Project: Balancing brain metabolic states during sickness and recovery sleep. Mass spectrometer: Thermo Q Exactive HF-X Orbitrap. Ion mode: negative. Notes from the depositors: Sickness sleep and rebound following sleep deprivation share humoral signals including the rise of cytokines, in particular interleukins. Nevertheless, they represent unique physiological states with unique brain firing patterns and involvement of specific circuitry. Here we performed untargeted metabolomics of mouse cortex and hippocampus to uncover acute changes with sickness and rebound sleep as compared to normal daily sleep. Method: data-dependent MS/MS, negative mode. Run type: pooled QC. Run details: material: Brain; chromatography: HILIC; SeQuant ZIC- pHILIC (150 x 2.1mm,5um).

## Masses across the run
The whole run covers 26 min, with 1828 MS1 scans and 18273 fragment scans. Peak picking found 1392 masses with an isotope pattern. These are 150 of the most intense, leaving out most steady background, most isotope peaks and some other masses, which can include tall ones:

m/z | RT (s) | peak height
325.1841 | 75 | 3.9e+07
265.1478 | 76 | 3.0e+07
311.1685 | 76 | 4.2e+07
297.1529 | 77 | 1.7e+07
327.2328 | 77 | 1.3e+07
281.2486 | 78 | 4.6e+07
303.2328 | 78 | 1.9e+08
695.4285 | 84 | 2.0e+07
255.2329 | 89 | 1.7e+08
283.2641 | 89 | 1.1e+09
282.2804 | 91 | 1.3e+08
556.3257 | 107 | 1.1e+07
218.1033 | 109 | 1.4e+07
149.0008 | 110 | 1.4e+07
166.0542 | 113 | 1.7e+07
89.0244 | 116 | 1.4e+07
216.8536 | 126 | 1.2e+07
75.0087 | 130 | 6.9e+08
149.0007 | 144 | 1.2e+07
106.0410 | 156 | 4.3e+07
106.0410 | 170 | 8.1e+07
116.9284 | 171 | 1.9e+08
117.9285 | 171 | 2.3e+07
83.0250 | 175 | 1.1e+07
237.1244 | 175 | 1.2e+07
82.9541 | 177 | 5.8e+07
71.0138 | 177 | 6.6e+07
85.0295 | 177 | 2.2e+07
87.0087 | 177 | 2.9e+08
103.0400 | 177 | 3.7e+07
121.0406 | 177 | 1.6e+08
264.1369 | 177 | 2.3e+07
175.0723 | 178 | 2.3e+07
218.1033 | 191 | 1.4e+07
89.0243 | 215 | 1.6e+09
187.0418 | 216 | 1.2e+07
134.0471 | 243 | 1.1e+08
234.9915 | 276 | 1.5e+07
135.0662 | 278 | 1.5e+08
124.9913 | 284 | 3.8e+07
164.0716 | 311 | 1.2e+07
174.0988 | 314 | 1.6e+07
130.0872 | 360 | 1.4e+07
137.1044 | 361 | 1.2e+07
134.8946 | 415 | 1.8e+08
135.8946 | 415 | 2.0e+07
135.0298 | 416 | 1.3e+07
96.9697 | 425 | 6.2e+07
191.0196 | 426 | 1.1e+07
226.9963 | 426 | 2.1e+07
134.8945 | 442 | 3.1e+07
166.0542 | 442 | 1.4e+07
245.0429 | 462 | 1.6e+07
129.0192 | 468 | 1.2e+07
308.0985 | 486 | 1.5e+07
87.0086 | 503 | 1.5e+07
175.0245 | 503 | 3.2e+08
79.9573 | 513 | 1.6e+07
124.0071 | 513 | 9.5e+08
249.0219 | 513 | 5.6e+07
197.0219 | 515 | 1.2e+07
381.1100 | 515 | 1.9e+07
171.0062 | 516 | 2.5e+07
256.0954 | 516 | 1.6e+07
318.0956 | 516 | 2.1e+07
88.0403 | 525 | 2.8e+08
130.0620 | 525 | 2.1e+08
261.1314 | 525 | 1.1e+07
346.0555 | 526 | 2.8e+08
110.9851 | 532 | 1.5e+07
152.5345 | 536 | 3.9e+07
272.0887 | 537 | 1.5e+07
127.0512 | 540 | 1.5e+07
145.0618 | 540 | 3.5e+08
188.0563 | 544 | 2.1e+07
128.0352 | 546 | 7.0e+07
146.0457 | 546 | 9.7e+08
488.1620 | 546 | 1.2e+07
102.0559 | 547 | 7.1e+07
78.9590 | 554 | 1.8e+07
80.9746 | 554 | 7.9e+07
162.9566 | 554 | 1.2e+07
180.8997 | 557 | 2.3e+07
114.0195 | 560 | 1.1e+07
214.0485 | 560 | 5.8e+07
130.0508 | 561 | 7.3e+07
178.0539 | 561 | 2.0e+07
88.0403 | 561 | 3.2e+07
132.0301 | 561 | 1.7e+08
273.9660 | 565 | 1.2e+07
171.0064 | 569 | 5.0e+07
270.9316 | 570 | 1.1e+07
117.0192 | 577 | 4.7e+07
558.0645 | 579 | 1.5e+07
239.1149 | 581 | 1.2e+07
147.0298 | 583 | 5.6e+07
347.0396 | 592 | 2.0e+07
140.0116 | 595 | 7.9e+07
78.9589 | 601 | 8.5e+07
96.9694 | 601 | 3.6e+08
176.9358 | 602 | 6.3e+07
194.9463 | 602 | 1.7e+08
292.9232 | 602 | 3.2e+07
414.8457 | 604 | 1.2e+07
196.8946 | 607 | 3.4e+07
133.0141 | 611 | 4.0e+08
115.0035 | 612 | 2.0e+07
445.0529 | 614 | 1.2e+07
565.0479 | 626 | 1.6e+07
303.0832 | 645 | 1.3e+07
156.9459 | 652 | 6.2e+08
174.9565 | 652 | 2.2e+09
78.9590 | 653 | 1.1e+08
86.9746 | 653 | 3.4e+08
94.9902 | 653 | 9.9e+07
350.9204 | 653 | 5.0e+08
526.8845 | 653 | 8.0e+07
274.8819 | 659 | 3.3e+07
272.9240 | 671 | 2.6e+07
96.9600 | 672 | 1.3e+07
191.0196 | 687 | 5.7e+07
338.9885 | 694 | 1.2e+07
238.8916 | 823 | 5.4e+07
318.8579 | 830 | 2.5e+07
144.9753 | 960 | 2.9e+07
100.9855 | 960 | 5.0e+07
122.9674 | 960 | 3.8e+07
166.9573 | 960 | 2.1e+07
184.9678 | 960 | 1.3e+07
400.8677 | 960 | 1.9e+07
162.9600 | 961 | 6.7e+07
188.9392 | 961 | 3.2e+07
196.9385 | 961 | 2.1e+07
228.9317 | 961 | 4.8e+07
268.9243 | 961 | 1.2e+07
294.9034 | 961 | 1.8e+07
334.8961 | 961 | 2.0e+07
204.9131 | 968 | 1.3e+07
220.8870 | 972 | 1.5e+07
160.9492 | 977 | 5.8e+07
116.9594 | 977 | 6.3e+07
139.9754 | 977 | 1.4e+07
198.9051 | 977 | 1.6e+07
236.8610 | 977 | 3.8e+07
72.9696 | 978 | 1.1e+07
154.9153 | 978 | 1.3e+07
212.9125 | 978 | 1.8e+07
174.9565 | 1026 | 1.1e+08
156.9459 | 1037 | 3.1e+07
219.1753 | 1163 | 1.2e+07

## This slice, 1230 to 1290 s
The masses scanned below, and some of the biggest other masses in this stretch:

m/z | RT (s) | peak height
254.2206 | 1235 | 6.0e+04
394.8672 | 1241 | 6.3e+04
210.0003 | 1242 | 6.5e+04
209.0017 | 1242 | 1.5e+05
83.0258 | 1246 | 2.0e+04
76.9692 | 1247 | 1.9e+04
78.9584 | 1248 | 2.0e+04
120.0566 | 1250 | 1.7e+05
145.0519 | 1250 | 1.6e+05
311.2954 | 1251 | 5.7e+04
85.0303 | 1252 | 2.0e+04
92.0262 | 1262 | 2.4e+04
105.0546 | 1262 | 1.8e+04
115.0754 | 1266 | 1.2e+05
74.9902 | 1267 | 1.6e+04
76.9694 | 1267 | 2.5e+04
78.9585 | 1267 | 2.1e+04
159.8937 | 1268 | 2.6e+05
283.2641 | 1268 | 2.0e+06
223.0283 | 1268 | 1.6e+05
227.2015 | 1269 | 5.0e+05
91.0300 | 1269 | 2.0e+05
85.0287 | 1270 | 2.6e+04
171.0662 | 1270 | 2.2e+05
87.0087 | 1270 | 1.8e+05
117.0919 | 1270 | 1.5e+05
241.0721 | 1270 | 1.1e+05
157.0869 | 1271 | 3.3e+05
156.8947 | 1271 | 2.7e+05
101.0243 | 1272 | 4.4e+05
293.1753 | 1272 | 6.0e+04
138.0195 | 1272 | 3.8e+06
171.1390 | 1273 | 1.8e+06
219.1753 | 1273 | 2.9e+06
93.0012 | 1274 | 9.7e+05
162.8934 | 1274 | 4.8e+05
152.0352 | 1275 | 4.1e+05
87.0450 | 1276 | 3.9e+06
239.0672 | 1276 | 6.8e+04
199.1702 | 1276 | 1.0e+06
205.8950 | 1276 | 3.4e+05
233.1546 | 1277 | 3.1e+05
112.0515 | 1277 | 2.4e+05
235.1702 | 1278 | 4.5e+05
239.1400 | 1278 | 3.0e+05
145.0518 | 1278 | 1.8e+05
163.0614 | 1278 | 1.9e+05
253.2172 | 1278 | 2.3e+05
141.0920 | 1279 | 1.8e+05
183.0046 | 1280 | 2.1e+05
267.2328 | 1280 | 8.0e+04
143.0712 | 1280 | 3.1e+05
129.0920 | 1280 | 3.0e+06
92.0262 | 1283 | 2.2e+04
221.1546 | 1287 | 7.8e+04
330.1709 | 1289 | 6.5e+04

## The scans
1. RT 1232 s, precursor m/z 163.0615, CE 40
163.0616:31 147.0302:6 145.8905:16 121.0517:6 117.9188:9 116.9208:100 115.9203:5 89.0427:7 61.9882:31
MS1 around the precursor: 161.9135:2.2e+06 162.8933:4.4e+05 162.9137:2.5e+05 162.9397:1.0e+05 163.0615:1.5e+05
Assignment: Not annotated. The spectrum may be mixed.

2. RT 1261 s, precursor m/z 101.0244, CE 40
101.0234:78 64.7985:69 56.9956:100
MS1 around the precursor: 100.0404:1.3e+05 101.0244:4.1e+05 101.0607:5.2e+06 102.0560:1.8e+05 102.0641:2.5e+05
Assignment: The ion is C4H5O3-. This scan alone may not settle the call. The spectrum may be mixed.

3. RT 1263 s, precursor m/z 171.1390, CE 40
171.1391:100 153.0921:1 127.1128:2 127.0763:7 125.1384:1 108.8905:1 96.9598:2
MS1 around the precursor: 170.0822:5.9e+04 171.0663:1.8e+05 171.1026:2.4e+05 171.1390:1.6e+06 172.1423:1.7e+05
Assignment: Ion C10H19O2-, likely [M-H]- of C10H20O2; structure open. Confidence 0.95.
Fragment ions: m/z 171.1391 precursor; m/z 127.1128 C8H15O-; m/z 127.0763 C7H11O2-

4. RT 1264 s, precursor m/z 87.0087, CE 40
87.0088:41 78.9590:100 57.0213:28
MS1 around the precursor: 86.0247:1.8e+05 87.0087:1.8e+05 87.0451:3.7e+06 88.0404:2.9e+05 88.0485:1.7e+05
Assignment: The ion is C3H3O3-. Another ion of the same compound would help confirm this. The spectrum may be mixed.

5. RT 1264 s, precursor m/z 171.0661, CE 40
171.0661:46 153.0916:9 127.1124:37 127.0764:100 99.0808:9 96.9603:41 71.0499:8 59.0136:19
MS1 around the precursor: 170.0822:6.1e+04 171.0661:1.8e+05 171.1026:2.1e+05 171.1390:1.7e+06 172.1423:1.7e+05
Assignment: The ion is C8H11O4-. Confidence 0.96.
Fragment ions: m/z 171.0661 precursor; m/z 127.0764 C7H11O2-; m/z 99.0808 C6H11O-; m/z 71.0499 C4H7O-; m/z 59.0136 C2H3O2-

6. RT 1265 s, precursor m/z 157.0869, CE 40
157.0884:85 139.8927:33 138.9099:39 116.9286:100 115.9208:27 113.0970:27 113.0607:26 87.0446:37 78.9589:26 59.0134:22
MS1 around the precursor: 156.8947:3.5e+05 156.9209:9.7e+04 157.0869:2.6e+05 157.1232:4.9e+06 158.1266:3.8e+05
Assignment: Ion C8H13O3-, likely [M-H]- of C8H14O3; structure open. The spectrum may be mixed.

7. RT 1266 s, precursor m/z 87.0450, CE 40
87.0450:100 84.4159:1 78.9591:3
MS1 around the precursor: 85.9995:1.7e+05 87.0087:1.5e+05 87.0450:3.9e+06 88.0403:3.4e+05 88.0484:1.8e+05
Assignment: Tentative composition C4H7O2-. This scan alone may not settle the call.

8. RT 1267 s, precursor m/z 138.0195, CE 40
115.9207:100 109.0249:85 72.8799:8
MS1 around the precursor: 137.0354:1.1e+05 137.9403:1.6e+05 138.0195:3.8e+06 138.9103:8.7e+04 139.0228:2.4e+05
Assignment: The ion is C6H4NO3-. Some main peaks are unassigned, so the spectrum may be mixed.

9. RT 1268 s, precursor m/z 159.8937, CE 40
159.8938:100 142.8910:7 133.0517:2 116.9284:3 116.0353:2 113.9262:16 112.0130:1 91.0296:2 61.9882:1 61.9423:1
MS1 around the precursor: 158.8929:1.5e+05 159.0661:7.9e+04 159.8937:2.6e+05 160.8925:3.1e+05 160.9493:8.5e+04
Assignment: Likely inorganic or metal-containing ion. Confidence 0.80.

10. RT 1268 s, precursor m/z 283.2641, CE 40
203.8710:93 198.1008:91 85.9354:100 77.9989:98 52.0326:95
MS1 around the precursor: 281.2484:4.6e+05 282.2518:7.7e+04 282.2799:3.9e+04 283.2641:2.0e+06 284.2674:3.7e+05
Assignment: Tentative composition C18H35O2-. Some main peaks are unassigned, so the spectrum may be mixed.

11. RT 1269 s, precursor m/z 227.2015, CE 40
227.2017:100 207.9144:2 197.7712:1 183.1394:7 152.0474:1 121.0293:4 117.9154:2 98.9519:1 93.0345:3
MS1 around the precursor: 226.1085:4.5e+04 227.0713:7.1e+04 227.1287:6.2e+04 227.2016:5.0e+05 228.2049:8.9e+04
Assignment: Ion C14H27O2-, likely [M-H]- of C14H28O2; structure open.

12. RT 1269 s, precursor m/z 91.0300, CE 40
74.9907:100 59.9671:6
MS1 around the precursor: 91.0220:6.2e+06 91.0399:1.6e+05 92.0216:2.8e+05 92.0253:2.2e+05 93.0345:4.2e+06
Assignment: Tentative composition C5H3N2-. Another ion of the same compound would help confirm this. Some main peaks are unassigned, so the spectrum may be mixed. The spectrum may be mixed.

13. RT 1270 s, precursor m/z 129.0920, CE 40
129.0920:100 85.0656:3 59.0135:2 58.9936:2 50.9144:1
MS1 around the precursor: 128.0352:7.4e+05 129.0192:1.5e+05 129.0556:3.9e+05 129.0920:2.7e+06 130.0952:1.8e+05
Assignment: Ion C7H13O2-, likely [M-H]- of C7H14O2; structure open. Confidence 0.84.
Candidates for C7H14O2 [M-H]-, with the chance of each: CCC(C)CCC(=O)O (0.41); alpha-ethyl valeric acid, CCCC(CC)C(=O)O (0.10); CCCC(C)CC(=O)O (0.07); not listed (0.42)
Fragment ions: m/z 129.0920 precursor; m/z 85.0656 C5H9O-; m/z 59.0135 C2H3O2-

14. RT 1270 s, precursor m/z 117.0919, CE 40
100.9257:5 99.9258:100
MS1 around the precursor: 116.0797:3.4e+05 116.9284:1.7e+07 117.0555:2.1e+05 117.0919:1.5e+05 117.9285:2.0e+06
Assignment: Tentative composition C6H13O2-. The spectrum may be mixed.

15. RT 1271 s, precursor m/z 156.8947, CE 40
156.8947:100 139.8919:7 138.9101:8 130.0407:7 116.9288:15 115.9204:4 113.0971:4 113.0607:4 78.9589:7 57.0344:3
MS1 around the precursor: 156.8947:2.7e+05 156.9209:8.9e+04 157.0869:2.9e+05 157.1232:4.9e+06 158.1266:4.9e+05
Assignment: Likely inorganic or metal-containing ion. Confidence 0.80. The spectrum may be mixed.

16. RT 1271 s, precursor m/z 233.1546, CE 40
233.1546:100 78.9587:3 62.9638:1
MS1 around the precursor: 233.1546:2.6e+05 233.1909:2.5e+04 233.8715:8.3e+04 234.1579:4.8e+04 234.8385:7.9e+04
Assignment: The ion is C15H21O2-. This scan alone may not settle the call.

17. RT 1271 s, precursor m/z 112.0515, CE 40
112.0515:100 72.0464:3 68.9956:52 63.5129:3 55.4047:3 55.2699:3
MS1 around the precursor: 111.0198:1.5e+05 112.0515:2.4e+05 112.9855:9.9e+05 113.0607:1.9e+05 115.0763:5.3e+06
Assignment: Tentative composition C4H6N3O-.

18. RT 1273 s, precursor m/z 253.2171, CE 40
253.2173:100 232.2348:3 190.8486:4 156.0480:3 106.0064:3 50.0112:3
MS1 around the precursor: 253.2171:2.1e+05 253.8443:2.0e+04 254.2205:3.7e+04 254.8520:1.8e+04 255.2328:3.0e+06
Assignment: The ion is C16H29O2-.

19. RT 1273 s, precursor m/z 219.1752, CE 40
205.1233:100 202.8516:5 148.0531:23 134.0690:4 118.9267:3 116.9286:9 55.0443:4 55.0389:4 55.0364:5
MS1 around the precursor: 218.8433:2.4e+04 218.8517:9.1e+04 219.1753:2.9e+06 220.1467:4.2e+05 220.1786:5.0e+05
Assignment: Tentative composition C15H23O-. Some main peaks are unassigned, so the spectrum may be mixed.

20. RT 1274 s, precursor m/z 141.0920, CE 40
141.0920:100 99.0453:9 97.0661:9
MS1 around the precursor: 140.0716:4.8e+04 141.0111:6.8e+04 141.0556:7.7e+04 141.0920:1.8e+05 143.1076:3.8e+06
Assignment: Ion C8H13O2-, likely [M-H]- of C8H14O2; structure open. Confidence 0.95.
Fragment ions: m/z 141.0920 precursor; m/z 99.0453 C5H7O2-; m/z 97.0661 C6H9O-

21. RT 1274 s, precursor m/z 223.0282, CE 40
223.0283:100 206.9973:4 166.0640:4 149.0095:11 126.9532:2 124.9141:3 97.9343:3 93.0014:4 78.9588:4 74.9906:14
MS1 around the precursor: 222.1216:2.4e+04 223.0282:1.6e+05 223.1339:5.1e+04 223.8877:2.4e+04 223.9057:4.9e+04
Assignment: Tentative formulas, best first: C7H11O6S- 0.71. The first would be C7H12O6S as [M-H]-. Under C7H11O6S-: assigned product ions: 206.9973 C6H7O6S-, 149.0095 C4H5O6-, 93.0014 C2H5O2S-, 74.9906 C2H3OS-.

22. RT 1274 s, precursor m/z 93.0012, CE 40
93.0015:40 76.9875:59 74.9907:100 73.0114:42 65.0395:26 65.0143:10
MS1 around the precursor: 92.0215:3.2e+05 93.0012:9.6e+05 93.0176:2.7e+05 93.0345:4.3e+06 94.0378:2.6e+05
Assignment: Tentative composition C2H5O2S-. Another ion of the same compound would help confirm this. The spectrum may be mixed.

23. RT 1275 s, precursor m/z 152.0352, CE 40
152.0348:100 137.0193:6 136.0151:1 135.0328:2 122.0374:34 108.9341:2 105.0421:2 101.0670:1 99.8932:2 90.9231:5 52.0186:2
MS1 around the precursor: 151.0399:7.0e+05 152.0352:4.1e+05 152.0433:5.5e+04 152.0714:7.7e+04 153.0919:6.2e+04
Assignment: The ion is C7H6NO3-. This scan alone may not settle the call.

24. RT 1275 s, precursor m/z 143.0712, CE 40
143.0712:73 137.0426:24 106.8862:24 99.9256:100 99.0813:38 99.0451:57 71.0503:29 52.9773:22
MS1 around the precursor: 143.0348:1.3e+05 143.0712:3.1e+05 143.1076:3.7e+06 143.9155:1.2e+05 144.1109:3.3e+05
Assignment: The ion is C7H11O3-. The spectrum may be mixed.

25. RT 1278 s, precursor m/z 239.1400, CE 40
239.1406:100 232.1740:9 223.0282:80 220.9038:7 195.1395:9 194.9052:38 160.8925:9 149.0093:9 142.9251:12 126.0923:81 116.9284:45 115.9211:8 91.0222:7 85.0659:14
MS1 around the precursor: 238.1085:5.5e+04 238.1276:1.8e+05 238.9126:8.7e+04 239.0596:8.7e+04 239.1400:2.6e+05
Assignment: No annotation. The spectrum may be mixed.

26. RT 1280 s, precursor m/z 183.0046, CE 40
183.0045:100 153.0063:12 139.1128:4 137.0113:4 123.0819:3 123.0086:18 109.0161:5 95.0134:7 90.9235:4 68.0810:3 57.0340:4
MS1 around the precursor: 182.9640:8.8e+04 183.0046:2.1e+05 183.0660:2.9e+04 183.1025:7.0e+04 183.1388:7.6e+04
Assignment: Ion C6H3N2O5-, likely [M-H]- of C6H4N2O5; structure open. The spectrum may be mixed.

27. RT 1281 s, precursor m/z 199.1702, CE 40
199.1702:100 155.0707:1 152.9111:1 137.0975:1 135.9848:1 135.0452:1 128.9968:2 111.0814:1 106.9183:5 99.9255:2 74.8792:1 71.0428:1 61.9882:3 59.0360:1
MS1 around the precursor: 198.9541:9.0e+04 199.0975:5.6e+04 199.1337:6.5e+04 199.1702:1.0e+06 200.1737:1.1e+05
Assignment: The ion is C12H23O2-.

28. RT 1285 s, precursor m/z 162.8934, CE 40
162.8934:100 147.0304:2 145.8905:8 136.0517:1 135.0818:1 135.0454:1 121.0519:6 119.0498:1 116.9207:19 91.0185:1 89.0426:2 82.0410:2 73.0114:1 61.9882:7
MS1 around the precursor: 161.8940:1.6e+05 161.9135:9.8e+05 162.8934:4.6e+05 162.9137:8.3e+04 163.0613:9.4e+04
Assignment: No annotation.

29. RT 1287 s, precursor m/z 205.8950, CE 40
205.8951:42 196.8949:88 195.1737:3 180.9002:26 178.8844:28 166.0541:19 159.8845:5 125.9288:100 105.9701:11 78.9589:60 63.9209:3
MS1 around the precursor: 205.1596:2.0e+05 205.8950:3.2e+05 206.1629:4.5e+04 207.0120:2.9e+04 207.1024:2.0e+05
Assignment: Likely inorganic or metal-containing ion. Confidence 0.80.

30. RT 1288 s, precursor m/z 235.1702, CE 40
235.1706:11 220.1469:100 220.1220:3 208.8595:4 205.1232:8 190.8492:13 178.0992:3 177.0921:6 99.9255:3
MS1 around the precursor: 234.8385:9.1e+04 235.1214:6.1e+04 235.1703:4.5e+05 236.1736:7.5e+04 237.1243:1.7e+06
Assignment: Ion C15H23O2-, likely [M-H]- of C15H24O2; structure open. Confidence 1.00. Likely class: Phenols.
Candidates for C15H24O2 [M-H]-, with the chance of each: 2,6-di-tert-butyl-4-methoxyphenol, COc1cc(C(C)(C)C)c(O)c(C(C)(C)C)c1 (0.31); 2,5-Di-tert-butyl-4-methoxyphenol, COc1cc(C(C)(C)C)c(O)cc1C(C)(C)C (0.16); not listed (0.53)
Fragment ions: m/z 235.1706 precursor; m/z 220.1469 C14H20O2-•; m/z 205.1232 C13H17O2-; m/z 177.0921 C11H13O2-

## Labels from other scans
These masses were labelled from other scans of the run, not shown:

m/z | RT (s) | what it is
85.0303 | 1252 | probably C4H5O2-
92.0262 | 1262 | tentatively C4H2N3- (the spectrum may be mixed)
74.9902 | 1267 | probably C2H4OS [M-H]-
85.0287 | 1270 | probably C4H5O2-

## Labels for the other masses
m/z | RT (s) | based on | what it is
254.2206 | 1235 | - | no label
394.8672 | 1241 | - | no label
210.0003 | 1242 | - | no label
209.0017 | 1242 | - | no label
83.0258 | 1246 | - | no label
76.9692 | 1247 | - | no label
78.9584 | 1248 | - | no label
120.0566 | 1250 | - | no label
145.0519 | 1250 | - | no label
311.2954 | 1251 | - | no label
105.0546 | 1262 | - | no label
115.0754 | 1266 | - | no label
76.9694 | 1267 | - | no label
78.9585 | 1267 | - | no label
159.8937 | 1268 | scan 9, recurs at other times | probably an inorganic or metal-containing ion (perhaps background, or a peak's tail)
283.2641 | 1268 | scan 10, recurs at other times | tentatively C18H35O2- (the spectrum may be mixed) (perhaps background, or a peak's tail)
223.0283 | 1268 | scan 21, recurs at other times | no label (perhaps background, or a peak's tail)
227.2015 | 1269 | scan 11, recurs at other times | probably C14H28O2 [M-H]- (perhaps background, or a peak's tail)
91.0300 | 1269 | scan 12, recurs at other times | tentatively C5H3N2- (the spectrum may be mixed) (perhaps background, or a peak's tail)
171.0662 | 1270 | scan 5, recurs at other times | C8H11O4- (perhaps background, or a peak's tail)
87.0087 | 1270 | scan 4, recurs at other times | probably C3H3O3- (the spectrum may be mixed) (perhaps background, or a peak's tail)
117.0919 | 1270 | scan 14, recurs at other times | tentatively C6H13O2- (the spectrum may be mixed) (perhaps background, or a peak's tail)
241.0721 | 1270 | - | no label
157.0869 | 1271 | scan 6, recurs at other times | probably C8H14O3 [M-H]- (the spectrum may be mixed) (perhaps background, or a peak's tail)
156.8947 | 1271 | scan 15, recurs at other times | probably an inorganic or metal-containing ion (perhaps background, or a peak's tail)
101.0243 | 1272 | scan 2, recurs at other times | probably C4H5O3- (the spectrum may be mixed) (perhaps background, or a peak's tail)
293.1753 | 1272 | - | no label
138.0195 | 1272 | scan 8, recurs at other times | probably C6H4NO3- (the spectrum may be mixed) (perhaps background, or a peak's tail)
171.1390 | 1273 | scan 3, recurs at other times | probably C10H20O2 [M-H]- (perhaps background, or a peak's tail)
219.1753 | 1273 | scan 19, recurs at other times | tentatively C15H23O- (the spectrum may be mixed) (perhaps background, or a peak's tail)
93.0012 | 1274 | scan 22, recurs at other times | tentatively C2H5O2S- (the spectrum may be mixed) (perhaps background, or a peak's tail)
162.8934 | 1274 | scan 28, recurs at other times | no label (perhaps background, or a peak's tail)
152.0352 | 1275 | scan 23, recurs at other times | probably C7H6NO3- (perhaps background, or a peak's tail)
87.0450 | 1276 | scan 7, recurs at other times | tentatively C4H7O2- (perhaps background, or a peak's tail)
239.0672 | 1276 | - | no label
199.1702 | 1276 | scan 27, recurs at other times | probably C12H23O2- (perhaps background, or a peak's tail)
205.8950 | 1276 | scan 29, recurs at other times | probably an inorganic or metal-containing ion (perhaps background, or a peak's tail)
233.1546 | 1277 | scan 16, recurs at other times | probably C15H21O2- (perhaps background, or a peak's tail)
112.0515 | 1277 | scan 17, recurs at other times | tentatively C4H6N3O- (perhaps background, or a peak's tail)
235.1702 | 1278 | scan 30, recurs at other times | probably C15H24O2 [M-H]- (perhaps background, or a peak's tail)
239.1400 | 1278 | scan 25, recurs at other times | no label (perhaps background, or a peak's tail)
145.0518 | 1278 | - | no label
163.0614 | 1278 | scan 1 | no label
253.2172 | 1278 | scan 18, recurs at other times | probably C16H29O2- (perhaps background, or a peak's tail)
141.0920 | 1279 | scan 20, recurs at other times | probably C8H14O2 [M-H]- (perhaps background, or a peak's tail)
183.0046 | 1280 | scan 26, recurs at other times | probably C6H4N2O5 [M-H]- (the spectrum may be mixed) (perhaps background, or a peak's tail)
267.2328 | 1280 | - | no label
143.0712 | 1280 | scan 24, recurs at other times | probably C7H11O3- (the spectrum may be mixed) (perhaps background, or a peak's tail)
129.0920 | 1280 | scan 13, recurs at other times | probably C7H14O2 [M-H]- (perhaps background, or a peak's tail)
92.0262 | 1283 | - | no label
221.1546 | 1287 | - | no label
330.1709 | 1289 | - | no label